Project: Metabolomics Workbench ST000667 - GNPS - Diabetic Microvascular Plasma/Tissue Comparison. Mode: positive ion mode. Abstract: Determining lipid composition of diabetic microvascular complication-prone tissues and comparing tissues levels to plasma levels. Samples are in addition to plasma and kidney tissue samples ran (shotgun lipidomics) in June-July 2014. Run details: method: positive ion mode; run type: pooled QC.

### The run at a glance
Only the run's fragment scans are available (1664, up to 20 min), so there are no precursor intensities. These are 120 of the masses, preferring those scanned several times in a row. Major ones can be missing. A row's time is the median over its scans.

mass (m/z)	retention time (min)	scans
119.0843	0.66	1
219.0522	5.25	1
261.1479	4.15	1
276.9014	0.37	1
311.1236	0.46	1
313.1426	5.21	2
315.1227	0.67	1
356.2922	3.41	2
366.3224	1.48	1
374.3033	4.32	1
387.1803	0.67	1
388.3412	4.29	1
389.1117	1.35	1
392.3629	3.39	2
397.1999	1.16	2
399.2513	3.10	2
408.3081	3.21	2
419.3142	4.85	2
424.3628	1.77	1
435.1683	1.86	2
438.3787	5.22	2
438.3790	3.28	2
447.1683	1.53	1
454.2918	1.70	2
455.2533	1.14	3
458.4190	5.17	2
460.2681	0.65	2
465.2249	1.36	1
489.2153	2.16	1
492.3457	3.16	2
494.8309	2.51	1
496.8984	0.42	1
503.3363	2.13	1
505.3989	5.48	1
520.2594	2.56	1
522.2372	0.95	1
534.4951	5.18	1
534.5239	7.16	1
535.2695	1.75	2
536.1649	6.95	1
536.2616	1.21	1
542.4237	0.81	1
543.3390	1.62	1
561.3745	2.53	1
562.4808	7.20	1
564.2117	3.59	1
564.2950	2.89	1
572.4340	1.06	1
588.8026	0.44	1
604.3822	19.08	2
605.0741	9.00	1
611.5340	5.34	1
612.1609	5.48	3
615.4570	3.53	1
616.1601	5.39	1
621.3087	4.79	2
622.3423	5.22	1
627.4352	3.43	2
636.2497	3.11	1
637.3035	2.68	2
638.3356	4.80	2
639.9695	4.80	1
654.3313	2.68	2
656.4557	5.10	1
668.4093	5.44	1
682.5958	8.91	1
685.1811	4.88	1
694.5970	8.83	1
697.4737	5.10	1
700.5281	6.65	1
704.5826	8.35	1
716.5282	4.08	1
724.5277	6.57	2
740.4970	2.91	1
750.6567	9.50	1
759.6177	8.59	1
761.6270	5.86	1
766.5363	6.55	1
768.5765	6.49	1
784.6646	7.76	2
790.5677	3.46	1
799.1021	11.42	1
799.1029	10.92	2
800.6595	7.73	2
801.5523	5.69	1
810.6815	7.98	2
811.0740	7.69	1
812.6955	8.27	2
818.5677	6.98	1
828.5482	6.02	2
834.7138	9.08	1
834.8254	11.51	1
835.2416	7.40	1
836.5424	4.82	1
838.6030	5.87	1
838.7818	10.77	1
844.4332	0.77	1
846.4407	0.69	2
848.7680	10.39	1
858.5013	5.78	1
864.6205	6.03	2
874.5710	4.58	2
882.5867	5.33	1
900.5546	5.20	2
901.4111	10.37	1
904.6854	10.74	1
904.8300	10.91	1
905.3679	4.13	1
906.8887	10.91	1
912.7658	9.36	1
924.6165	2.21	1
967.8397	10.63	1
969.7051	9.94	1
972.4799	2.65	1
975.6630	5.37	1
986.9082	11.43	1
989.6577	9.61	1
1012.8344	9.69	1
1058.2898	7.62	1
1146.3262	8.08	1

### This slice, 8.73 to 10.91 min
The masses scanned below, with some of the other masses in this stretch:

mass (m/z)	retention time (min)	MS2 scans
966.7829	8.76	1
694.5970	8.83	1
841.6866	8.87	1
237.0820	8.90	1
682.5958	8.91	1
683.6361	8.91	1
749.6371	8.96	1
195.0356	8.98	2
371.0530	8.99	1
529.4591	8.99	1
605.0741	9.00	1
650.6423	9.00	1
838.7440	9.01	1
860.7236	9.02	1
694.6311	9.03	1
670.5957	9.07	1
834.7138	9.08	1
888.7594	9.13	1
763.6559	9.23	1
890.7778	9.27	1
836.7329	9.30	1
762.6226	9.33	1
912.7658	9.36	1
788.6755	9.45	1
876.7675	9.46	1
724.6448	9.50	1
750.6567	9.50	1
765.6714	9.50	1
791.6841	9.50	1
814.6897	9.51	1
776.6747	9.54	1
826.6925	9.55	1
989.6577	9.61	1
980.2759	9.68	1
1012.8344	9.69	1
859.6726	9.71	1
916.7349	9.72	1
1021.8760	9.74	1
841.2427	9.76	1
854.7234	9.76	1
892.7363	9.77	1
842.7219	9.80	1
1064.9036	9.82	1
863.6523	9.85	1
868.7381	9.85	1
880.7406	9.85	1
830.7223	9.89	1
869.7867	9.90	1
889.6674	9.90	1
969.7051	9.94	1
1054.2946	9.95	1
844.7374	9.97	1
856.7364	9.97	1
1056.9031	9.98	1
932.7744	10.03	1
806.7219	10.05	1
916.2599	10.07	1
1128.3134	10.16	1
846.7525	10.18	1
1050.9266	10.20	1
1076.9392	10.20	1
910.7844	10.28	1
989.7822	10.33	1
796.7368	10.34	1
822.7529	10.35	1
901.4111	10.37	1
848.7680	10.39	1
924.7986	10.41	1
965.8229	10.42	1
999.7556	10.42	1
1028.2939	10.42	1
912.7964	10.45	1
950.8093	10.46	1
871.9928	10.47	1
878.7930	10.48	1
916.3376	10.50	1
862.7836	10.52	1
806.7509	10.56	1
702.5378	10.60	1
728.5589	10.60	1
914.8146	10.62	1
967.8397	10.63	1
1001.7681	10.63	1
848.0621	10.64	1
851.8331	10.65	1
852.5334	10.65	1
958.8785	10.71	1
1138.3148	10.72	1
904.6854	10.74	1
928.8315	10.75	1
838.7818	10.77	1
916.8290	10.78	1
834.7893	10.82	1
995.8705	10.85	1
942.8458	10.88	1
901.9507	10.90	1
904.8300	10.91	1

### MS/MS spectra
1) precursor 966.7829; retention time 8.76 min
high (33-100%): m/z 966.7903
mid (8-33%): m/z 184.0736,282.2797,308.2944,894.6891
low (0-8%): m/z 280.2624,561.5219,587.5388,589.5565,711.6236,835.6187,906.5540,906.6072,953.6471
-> Tentative composition C57H109NO8P+.
Peaks:
184.0736 C5H15NO4P+
280.2624 C18H34NO+
282.2797 C18H36NO+
308.2944 C20H38NO+
561.5219 C37H69O3+
587.5388 C39H71O3+
589.5565 C39H73O3+
966.7903 C57H109NO8P+ (precursor)

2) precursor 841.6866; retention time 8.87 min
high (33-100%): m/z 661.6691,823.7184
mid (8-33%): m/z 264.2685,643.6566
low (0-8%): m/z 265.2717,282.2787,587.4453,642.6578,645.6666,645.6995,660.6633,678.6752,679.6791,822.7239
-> Tentative composition C51H94NaO7+. This ion alone may not settle the call.

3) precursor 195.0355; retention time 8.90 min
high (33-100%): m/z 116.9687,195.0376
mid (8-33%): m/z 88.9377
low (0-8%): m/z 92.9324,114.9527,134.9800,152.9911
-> Reads as inorganic or metal-containing ion.

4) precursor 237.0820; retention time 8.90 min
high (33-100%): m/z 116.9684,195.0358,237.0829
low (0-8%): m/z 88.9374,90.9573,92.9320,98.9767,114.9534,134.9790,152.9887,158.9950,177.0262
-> Reads as inorganic or metal-containing ion.

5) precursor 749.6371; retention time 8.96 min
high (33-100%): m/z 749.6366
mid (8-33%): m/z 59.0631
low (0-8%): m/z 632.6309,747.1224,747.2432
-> The ion is C45H85N2O6+. This ion alone may not settle the call.

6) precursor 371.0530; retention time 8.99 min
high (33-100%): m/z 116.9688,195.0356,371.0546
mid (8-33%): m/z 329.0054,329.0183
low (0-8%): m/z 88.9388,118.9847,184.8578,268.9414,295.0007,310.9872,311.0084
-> Reads as metal adduct ion.

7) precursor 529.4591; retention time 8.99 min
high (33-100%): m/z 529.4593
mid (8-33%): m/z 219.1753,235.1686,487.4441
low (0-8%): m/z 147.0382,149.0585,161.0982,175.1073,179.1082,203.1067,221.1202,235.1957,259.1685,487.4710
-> Tentative composition C35H61O3+. A better scan would help confirm this.
Peaks:
203.1067 C13H15O2+
219.1753 C15H23O+
235.1686 C15H23O2+
259.1685 C17H23O2+
529.4593 C35H61O3+ (precursor)
Ranked candidates for C35H60O3 [M+H]+:
CCCCCCCCCCCCCCCCCCOC(=O)C=Cc1cc(C(C)(C)C)c(O)c(C(C)(C)C)c1 0.29
none of these 0.71

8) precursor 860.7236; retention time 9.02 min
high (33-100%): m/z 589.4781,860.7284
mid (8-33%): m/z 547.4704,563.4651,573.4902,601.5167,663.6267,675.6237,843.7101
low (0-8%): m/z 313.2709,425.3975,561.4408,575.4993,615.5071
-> Tentative composition C51H99NNaO7+. This ion alone may not settle the call.
Peaks:
425.3975 C27H53O3+
575.4993 C35H68NaO4+
589.4781 C35H66NaO5+
601.5167 C37H70NaO4+
675.6237 C42H84NaO4+ (C9H15NO3 lost)
843.7101 C51H96NaO7+ (NH3 lost)
860.7284 C51H99NNaO7+ (precursor)

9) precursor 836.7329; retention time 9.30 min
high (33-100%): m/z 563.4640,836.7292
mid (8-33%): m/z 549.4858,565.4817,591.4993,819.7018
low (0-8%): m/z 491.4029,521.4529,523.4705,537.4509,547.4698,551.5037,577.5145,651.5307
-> The ion is C51H98NO7+. Class: Glycerolipids.
Peaks:
523.4705 C33H63O4+
537.4509 C33H61O5+
549.4858 C35H65O4+
551.5037 C35H67O4+
565.4817 C35H65O5+
591.4993 C37H67O5+
836.7292 C51H98NO7+ (precursor)

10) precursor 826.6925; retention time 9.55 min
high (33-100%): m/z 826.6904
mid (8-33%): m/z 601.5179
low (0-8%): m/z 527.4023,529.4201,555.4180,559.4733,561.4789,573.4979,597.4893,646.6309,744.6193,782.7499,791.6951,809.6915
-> Tentative composition C52H92NO6+. Class: Glycerolipids.
Peaks:
559.4733 C36H63O4+
561.4789 C35H63NO4+•
597.4893 C39H65O4+
601.5179 C39H69O4+
646.6309 C46H80N+ (C6H12O6 lost)
744.6193 C46H82NO6+ (C6H10 lost)
809.6915 C52H91NO5+•
826.6904 C52H92NO6+ (precursor)

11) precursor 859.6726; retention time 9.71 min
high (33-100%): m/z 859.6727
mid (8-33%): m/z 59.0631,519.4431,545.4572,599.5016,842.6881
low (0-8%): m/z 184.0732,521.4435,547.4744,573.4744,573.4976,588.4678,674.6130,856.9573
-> Tentative composition C54H92NaO6+. This ion alone may not settle the call.

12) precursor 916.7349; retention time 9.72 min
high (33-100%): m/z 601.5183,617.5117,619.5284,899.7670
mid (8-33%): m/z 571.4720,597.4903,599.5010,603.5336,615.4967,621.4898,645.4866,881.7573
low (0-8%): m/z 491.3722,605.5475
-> [M+NH4]+ of TG 56:10, C59H94O6 (rule-based lipid annotation). Sum composition; the individual chains are not resolved.
Peaks:
491.3722 C30H51O5+
571.4720 C37H63O4+
597.4903 C39H65O4+
599.5010 C39H67O4+
601.5183 C39H69O4+
603.5336 C39H71O4+
605.5475 C39H73O4+
615.4967 C39H67O5+
617.5117 C39H69O5+
619.5284 C39H71O5+
621.4898 C41H65O4+
645.4866 C43H65O4+

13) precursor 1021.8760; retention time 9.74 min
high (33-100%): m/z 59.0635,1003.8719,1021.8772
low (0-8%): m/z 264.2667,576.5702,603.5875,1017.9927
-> Tentative composition C62H118NO9+. The selected precursor is its M+1 isotope peak.

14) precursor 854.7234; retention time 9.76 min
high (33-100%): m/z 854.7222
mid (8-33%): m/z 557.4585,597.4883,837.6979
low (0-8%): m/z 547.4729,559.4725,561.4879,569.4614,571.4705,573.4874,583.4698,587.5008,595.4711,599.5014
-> triacylglycerol; TG 51:6; C54H92O6; [M+NH4]+.
Peaks:
547.4729 C35H63O4+
557.4585 C36H61O4+
559.4725 C36H63O4+
561.4879 C36H65O4+
571.4705 C37H63O4+
573.4874 C37H65O4+
583.4698 C38H63O4+
587.5008 C38H67O4+
595.4711 C39H63O4+
597.4883 C39H65O4+
599.5014 C39H67O4+
837.6979 C54H93O6+ (NH3 lost)
854.7222 C54H96NO6+ (precursor)

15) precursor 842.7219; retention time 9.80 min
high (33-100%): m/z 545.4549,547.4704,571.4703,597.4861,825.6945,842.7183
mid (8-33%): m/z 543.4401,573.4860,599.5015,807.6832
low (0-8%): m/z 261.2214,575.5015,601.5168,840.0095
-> Level 3: TG 50:5 | C53H92O6 | [M+NH4]+.
Peaks:
261.2214 C18H29O+
543.4401 C35H59O4+
545.4549 C35H61O4+
547.4704 C35H63O4+
571.4703 C37H63O4+
573.4860 C37H65O4+
575.5015 C37H67O4+
597.4861 C39H65O4+
599.5015 C39H67O4+
601.5168 C39H69O4+
807.6832 C53H91O5+ (H2O + NH3 lost)
825.6945 C53H93O6+ (NH3 lost)
842.7183 C53H96NO6+ (precursor)

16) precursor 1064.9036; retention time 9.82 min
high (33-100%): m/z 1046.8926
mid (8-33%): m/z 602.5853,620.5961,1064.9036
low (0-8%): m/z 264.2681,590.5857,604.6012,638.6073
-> C64H122NO10+; most likely C64H121NO10 as [M+H]+. No structure assigned.
Peaks:
602.5853 C40H76NO2+
620.5961 C40H78NO3+
1046.8926 C64H120NO9+ (H2O lost)
1064.9036 C64H122NO10+ (precursor)
Ranked candidates for C64H121NO10 [M+H]+:
CCCCCCC=CCCCCCCCCCC(=O)OC1C(OCC(NC(=O)C(O)CCCCCCCCCCCCCCCCCCCC)C(O)C=CCCCCCCCCCCCCC)OC(CO)C(O)C1O 0.29
none of these 0.71

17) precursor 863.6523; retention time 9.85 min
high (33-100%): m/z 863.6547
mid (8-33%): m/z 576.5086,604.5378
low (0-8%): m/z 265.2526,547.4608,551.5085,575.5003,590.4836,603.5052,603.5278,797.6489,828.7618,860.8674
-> Comes out with scan 15, and the two masses fit one molecule, C53H92O6, as [M+NH4]+ there and [M+K]+ here. The ion is then C53H92KO6+.
Peaks:
576.5086 C37H68O4+•
603.5278 C41H72K+
604.5378 C41H73K+•
863.6547 C53H92KO6+ (precursor)

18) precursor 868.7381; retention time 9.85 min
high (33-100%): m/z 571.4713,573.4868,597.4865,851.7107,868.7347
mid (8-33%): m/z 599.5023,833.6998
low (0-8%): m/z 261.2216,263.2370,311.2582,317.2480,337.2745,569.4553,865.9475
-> Lipid: TG 52:6 (C55H94O6, [M+NH4]+).
Peaks:
261.2216 C18H29O+
263.2370 C18H31O+
337.2745 C21H37O3+
569.4553 C37H61O4+
571.4713 C37H63O4+
573.4868 C37H65O4+
597.4865 C39H65O4+
599.5023 C39H67O4+
833.6998 C55H93O5+ (H2O + NH3 lost)
851.7107 C55H95O6+ (NH3 lost)
868.7347 C55H98NO6+ (precursor)

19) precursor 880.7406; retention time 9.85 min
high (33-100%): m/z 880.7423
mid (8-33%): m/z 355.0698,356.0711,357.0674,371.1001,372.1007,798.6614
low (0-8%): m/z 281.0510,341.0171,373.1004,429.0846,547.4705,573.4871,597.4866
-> Formula only (level 4): ion C56H98NO6+; adduct uncertain.
Peaks:
547.4705 C35H63O4+
573.4871 C37H65O4+
597.4866 C39H65O4+
798.6614 C50H88NO6+ (C6H10 lost)
880.7423 C56H98NO6+ (precursor)

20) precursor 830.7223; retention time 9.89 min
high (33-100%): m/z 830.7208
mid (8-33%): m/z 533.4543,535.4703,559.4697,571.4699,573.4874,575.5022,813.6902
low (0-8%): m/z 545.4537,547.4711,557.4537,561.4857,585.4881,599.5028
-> The ion is C52H96NO6+. Class: Glycerolipids.
Peaks:
533.4543 C34H61O4+
535.4703 C34H63O4+
545.4537 C35H61O4+
547.4711 C35H63O4+
557.4537 C36H61O4+
559.4697 C36H63O4+
561.4857 C36H65O4+
571.4699 C37H63O4+
573.4874 C37H65O4+
575.5022 C37H67O4+
585.4881 C38H65O4+
599.5028 C39H67O4+
830.7208 C52H96NO6+ (precursor)

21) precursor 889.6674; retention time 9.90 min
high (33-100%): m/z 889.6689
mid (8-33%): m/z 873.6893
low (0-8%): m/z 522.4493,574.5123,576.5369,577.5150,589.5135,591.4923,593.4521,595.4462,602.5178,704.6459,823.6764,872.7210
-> Appears at about the same time as scan 18, and together they fit one molecule, C55H94O6, as [M+NH4]+ there and [M+K]+ here. That would make the ion C55H94KO6+.

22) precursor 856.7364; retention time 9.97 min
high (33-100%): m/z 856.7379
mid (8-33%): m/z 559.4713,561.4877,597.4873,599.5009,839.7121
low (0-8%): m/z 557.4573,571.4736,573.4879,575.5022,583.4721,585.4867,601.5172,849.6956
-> [M+NH4]+ of TG 51:5, C54H94O6 (rule-based lipid annotation).
Peaks:
557.4573 C36H61O4+
559.4713 C36H63O4+
561.4877 C36H65O4+
571.4736 C37H63O4+
573.4879 C37H65O4+
575.5022 C37H67O4+
583.4721 C38H63O4+
585.4867 C38H65O4+
597.4873 C39H65O4+
599.5009 C39H67O4+
601.5172 C39H69O4+
839.7121 C54H95O6+ (NH3 lost)
856.7379 C54H98NO6+ (precursor)

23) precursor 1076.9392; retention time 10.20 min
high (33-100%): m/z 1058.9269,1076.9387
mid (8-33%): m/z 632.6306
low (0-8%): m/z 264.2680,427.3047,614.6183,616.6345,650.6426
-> Lipid HexCer 60:3;O3 (C66H125NO9, [M+H]+); chains and positions are not fixed.
Peaks:
264.2680 C18H34N+
1058.9269 C66H124NO8+ (H2O lost)
1076.9387 C66H126NO9+ (precursor)

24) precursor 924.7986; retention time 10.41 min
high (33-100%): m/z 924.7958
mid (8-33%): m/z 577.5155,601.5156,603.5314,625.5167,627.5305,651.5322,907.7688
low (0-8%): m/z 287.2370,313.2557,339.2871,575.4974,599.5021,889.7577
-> Formula only (level 4): ion C59H106NO6+; adduct uncertain.
Peaks:
287.2370 C20H31O+
599.5021 C39H67O4+
625.5167 C41H69O4+
651.5322 C43H71O4+
924.7958 C59H106NO6+ (precursor)

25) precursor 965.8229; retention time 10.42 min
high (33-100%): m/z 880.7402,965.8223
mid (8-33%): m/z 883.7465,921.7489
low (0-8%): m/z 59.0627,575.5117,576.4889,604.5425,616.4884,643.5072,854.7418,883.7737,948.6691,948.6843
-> The ion is C61H109N2O6+. This ion alone may not settle the call.
Peaks:
643.5072 C39H67N2O5+
854.7418 C58H96NO3+
880.7402 C56H98NO6+ (C5H11N lost)
883.7465 C55H99N2O6+ (C6H10 lost)
883.7737 C57H103O6+ (C4H6N2 lost)
965.8223 C61H109N2O6+ (precursor)

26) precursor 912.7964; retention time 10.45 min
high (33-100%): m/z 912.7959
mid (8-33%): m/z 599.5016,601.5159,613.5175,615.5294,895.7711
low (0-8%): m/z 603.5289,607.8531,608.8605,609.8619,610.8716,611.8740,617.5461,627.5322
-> [M+NH4]+ of TG 55:5, C58H102O6 (rule-based lipid annotation).
Peaks:
599.5016 C39H67O4+
613.5175 C40H69O4+
627.5322 C41H71O4+
895.7711 C58H103O6+ (NH3 lost)
912.7959 C58H106NO6+ (precursor)

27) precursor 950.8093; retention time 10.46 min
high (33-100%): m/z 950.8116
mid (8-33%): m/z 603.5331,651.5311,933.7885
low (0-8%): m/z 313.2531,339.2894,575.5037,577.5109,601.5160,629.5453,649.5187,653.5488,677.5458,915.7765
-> triacylglycerol; TG 58:7; C61H104O6; [M+NH4]+. Sum composition; the individual chains are not resolved.
Peaks:
313.2531 C22H33O+
339.2894 C21H39O3+
575.5037 C37H67O4+
603.5331 C39H71O4+
649.5187 C43H69O4+
653.5488 C43H73O4+
915.7765 C61H103O5+ (H2O + NH3 lost)
933.7885 C61H105O6+ (NH3 lost)
950.8116 C61H108NO6+ (precursor)

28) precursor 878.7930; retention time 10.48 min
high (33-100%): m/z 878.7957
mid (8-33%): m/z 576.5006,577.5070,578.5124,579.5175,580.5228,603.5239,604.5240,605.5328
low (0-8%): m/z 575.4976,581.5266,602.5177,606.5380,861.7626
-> Formula: undetermined. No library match. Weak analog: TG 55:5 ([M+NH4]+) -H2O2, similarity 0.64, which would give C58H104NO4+.

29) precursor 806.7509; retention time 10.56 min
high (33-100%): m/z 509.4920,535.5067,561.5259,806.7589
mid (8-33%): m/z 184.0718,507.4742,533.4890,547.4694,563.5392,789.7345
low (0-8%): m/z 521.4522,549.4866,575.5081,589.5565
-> C51H100NO5+; most likely C51H96O5 as [M+NH4]+. No structure assigned. Class: Glycerolipids.
Peaks:
509.4920 C33H65O3+
535.5067 C35H67O3+
549.4866 C35H65O4+
561.5259 C37H69O3+
563.5392 C37H71O3+
589.5565 C39H73O3+
789.7345 C51H97O5+ (NH3 lost)
806.7589 C51H100NO5+ (precursor)

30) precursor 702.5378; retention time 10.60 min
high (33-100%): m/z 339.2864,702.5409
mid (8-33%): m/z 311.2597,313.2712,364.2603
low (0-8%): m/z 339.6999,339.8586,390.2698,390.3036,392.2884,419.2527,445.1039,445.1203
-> Tentative composition C39H77NO7P+. A better scan would help confirm this.

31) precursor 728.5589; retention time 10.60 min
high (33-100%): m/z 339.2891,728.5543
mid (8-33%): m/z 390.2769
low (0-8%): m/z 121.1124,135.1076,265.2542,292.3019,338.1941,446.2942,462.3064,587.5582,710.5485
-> Level 3: C41H78NO7P | [M+H]+ | PE O-36:3 or isomer. Only the total of carbons and double bonds is known. Class: ether phosphatidylethanolamine.
Peaks:
265.2542 C18H33O+
339.2891 C21H39O3+
390.2769 C20H41NO4P+
728.5543 C41H79NO7P+ (precursor)

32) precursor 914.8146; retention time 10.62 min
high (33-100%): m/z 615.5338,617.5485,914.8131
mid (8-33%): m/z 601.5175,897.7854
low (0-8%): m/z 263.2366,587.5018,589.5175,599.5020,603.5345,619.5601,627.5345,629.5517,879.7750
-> The ion is C58H108NO6+.
Peaks:
599.5020 C39H67O4+
601.5175 C39H69O4+
603.5345 C39H71O4+
615.5338 C40H71O4+
617.5485 C40H73O4+
629.5517 C41H73O4+
914.8131 C58H108NO6+ (precursor)

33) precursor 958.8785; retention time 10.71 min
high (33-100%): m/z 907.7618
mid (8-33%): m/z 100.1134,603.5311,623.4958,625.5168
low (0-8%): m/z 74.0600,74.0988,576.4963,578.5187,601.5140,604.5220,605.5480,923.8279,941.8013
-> The ion is C61H116NO6+.

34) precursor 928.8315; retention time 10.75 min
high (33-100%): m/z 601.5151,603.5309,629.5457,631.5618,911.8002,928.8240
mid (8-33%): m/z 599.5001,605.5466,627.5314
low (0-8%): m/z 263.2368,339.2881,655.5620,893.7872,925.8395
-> Level 4: C59H110NO6+.

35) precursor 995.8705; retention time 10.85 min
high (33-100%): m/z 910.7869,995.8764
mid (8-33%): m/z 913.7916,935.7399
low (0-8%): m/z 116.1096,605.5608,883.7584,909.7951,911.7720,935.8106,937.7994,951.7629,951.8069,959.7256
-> Tentative composition C63H115N2O6+. This ion alone may not settle the call.
Peaks:
909.7951 C59H105O6+ (C4H10N2 lost)
910.7869 C58H104NO6+ (C5H11N lost)
913.7916 C61H103NO4+•
995.8764 C63H115N2O6+ (precursor)

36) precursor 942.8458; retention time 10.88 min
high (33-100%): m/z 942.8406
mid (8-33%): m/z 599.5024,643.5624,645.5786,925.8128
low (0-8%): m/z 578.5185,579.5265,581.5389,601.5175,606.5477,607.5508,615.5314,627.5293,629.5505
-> Formula only (level 4): ion C60H112NO6+; adduct uncertain.
Peaks:
578.5185 C36H68NO4+
599.5024 C39H67O4+
601.5175 C39H69O4+
606.5477 C38H72NO4+
629.5505 C41H73O4+
645.5786 C42H77O4+
942.8406 C60H112NO6+ (precursor)

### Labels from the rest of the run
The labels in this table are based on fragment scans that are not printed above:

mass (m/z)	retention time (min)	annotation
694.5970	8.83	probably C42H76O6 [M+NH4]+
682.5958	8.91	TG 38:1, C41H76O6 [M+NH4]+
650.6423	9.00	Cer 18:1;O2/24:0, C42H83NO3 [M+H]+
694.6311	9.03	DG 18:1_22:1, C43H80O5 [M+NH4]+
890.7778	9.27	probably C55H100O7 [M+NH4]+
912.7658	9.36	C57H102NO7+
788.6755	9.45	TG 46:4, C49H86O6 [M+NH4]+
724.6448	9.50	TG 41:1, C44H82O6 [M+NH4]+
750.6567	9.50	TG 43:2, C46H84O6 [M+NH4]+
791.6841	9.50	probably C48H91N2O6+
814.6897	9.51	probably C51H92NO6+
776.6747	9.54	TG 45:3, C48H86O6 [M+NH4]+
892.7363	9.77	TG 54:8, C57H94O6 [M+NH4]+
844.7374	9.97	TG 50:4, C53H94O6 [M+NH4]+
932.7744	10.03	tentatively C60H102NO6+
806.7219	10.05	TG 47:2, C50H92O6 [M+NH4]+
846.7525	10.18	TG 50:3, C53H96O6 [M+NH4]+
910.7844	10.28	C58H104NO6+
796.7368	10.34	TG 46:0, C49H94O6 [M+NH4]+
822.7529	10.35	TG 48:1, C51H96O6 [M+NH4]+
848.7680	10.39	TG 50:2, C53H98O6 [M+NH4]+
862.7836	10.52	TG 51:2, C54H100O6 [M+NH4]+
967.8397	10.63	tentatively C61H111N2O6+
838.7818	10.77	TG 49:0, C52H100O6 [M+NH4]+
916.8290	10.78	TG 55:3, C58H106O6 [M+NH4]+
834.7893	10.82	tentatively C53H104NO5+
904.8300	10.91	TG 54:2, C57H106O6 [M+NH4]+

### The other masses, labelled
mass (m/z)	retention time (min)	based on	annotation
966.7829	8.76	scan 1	tentatively C57H109NO8P+
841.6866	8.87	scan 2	tentatively C51H94NaO7+
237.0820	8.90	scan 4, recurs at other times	probably an inorganic or metal-containing ion (perhaps background, or a peak's tail)
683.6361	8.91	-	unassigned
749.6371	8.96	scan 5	probably C45H85N2O6+
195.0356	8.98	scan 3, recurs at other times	probably an inorganic or metal-containing ion (perhaps background, or a peak's tail)
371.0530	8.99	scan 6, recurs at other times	probably a metal adduct ion (perhaps background, or a peak's tail)
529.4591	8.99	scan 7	tentatively C35H61O3+
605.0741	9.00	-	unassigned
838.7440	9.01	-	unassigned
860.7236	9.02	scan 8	tentatively C51H99NNaO7+
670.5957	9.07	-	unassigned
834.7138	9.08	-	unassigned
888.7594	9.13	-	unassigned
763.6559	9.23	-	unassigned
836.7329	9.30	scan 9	C51H98NO7+
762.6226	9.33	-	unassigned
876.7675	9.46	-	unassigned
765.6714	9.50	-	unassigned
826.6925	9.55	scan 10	tentatively C52H92NO6+
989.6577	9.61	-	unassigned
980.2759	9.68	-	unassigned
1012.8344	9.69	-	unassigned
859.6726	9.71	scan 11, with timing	probably [M+Na]+ of the molecule that gives 854.7234 (TG 51:6)
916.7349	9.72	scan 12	TG 56:10, C59H94O6 [M+NH4]+
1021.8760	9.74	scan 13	perhaps an isotope peak of C62H118NO9+
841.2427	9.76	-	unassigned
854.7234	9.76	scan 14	TG 51:6, C54H92O6 [M+NH4]+
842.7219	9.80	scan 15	TG 50:5, C53H92O6 [M+NH4]+
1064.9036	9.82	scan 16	probably C64H121NO10 [M+H]+
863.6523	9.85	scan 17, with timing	probably [M+K]+ of the molecule that gives 842.7219 (TG 50:5)
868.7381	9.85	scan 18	TG 52:6, C55H94O6 [M+NH4]+
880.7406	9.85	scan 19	C56H98NO6+
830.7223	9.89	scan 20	C52H96NO6+
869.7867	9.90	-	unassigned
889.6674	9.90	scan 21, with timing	probably [M+K]+ of the molecule that gives 868.7381 (TG 52:6)
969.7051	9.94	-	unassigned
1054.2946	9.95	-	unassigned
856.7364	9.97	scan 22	TG 51:5, C54H94O6 [M+NH4]+
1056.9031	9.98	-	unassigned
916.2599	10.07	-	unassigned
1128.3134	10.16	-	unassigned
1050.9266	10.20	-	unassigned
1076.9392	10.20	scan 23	HexCer 60:3;O3, C66H125NO9 [M+H]+
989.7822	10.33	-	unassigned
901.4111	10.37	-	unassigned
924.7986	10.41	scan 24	C59H106NO6+
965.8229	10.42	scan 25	probably C61H109N2O6+
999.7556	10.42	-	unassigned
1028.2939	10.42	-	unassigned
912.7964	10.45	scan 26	TG 55:5, C58H102O6 [M+NH4]+
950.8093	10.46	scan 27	TG 58:7, C61H104O6 [M+NH4]+
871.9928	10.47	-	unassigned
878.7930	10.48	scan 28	unassigned
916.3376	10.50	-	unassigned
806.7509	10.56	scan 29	probably C51H96O5 [M+NH4]+
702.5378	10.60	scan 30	tentatively C39H77NO7P+
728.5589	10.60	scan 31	tentatively PE O-36:3 or an isomer, C41H78NO7P [M+H]+
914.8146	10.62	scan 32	C58H108NO6+
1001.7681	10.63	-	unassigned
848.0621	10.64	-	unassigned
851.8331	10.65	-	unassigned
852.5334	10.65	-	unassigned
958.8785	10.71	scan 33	probably C61H116NO6+
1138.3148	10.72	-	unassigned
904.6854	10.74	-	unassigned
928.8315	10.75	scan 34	C59H110NO6+
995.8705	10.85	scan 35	tentatively C63H115N2O6+
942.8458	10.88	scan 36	C60H112NO6+
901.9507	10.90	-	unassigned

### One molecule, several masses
- At 9.76 min, 2 masses probably come from one molecule, TG 51:6 (C54H92O6): 854.7234 [M+NH4]+ and 859.6726 [M+Na]+.
- At 9.80 min, 2 masses probably come from one molecule, TG 50:5 (C53H92O6): 842.7219 [M+NH4]+ and 863.6523 [M+K]+.
- At 9.85 min, 2 masses probably come from one molecule, TG 52:6 (C55H94O6): 868.7381 [M+NH4]+ and 889.6674 [M+K]+.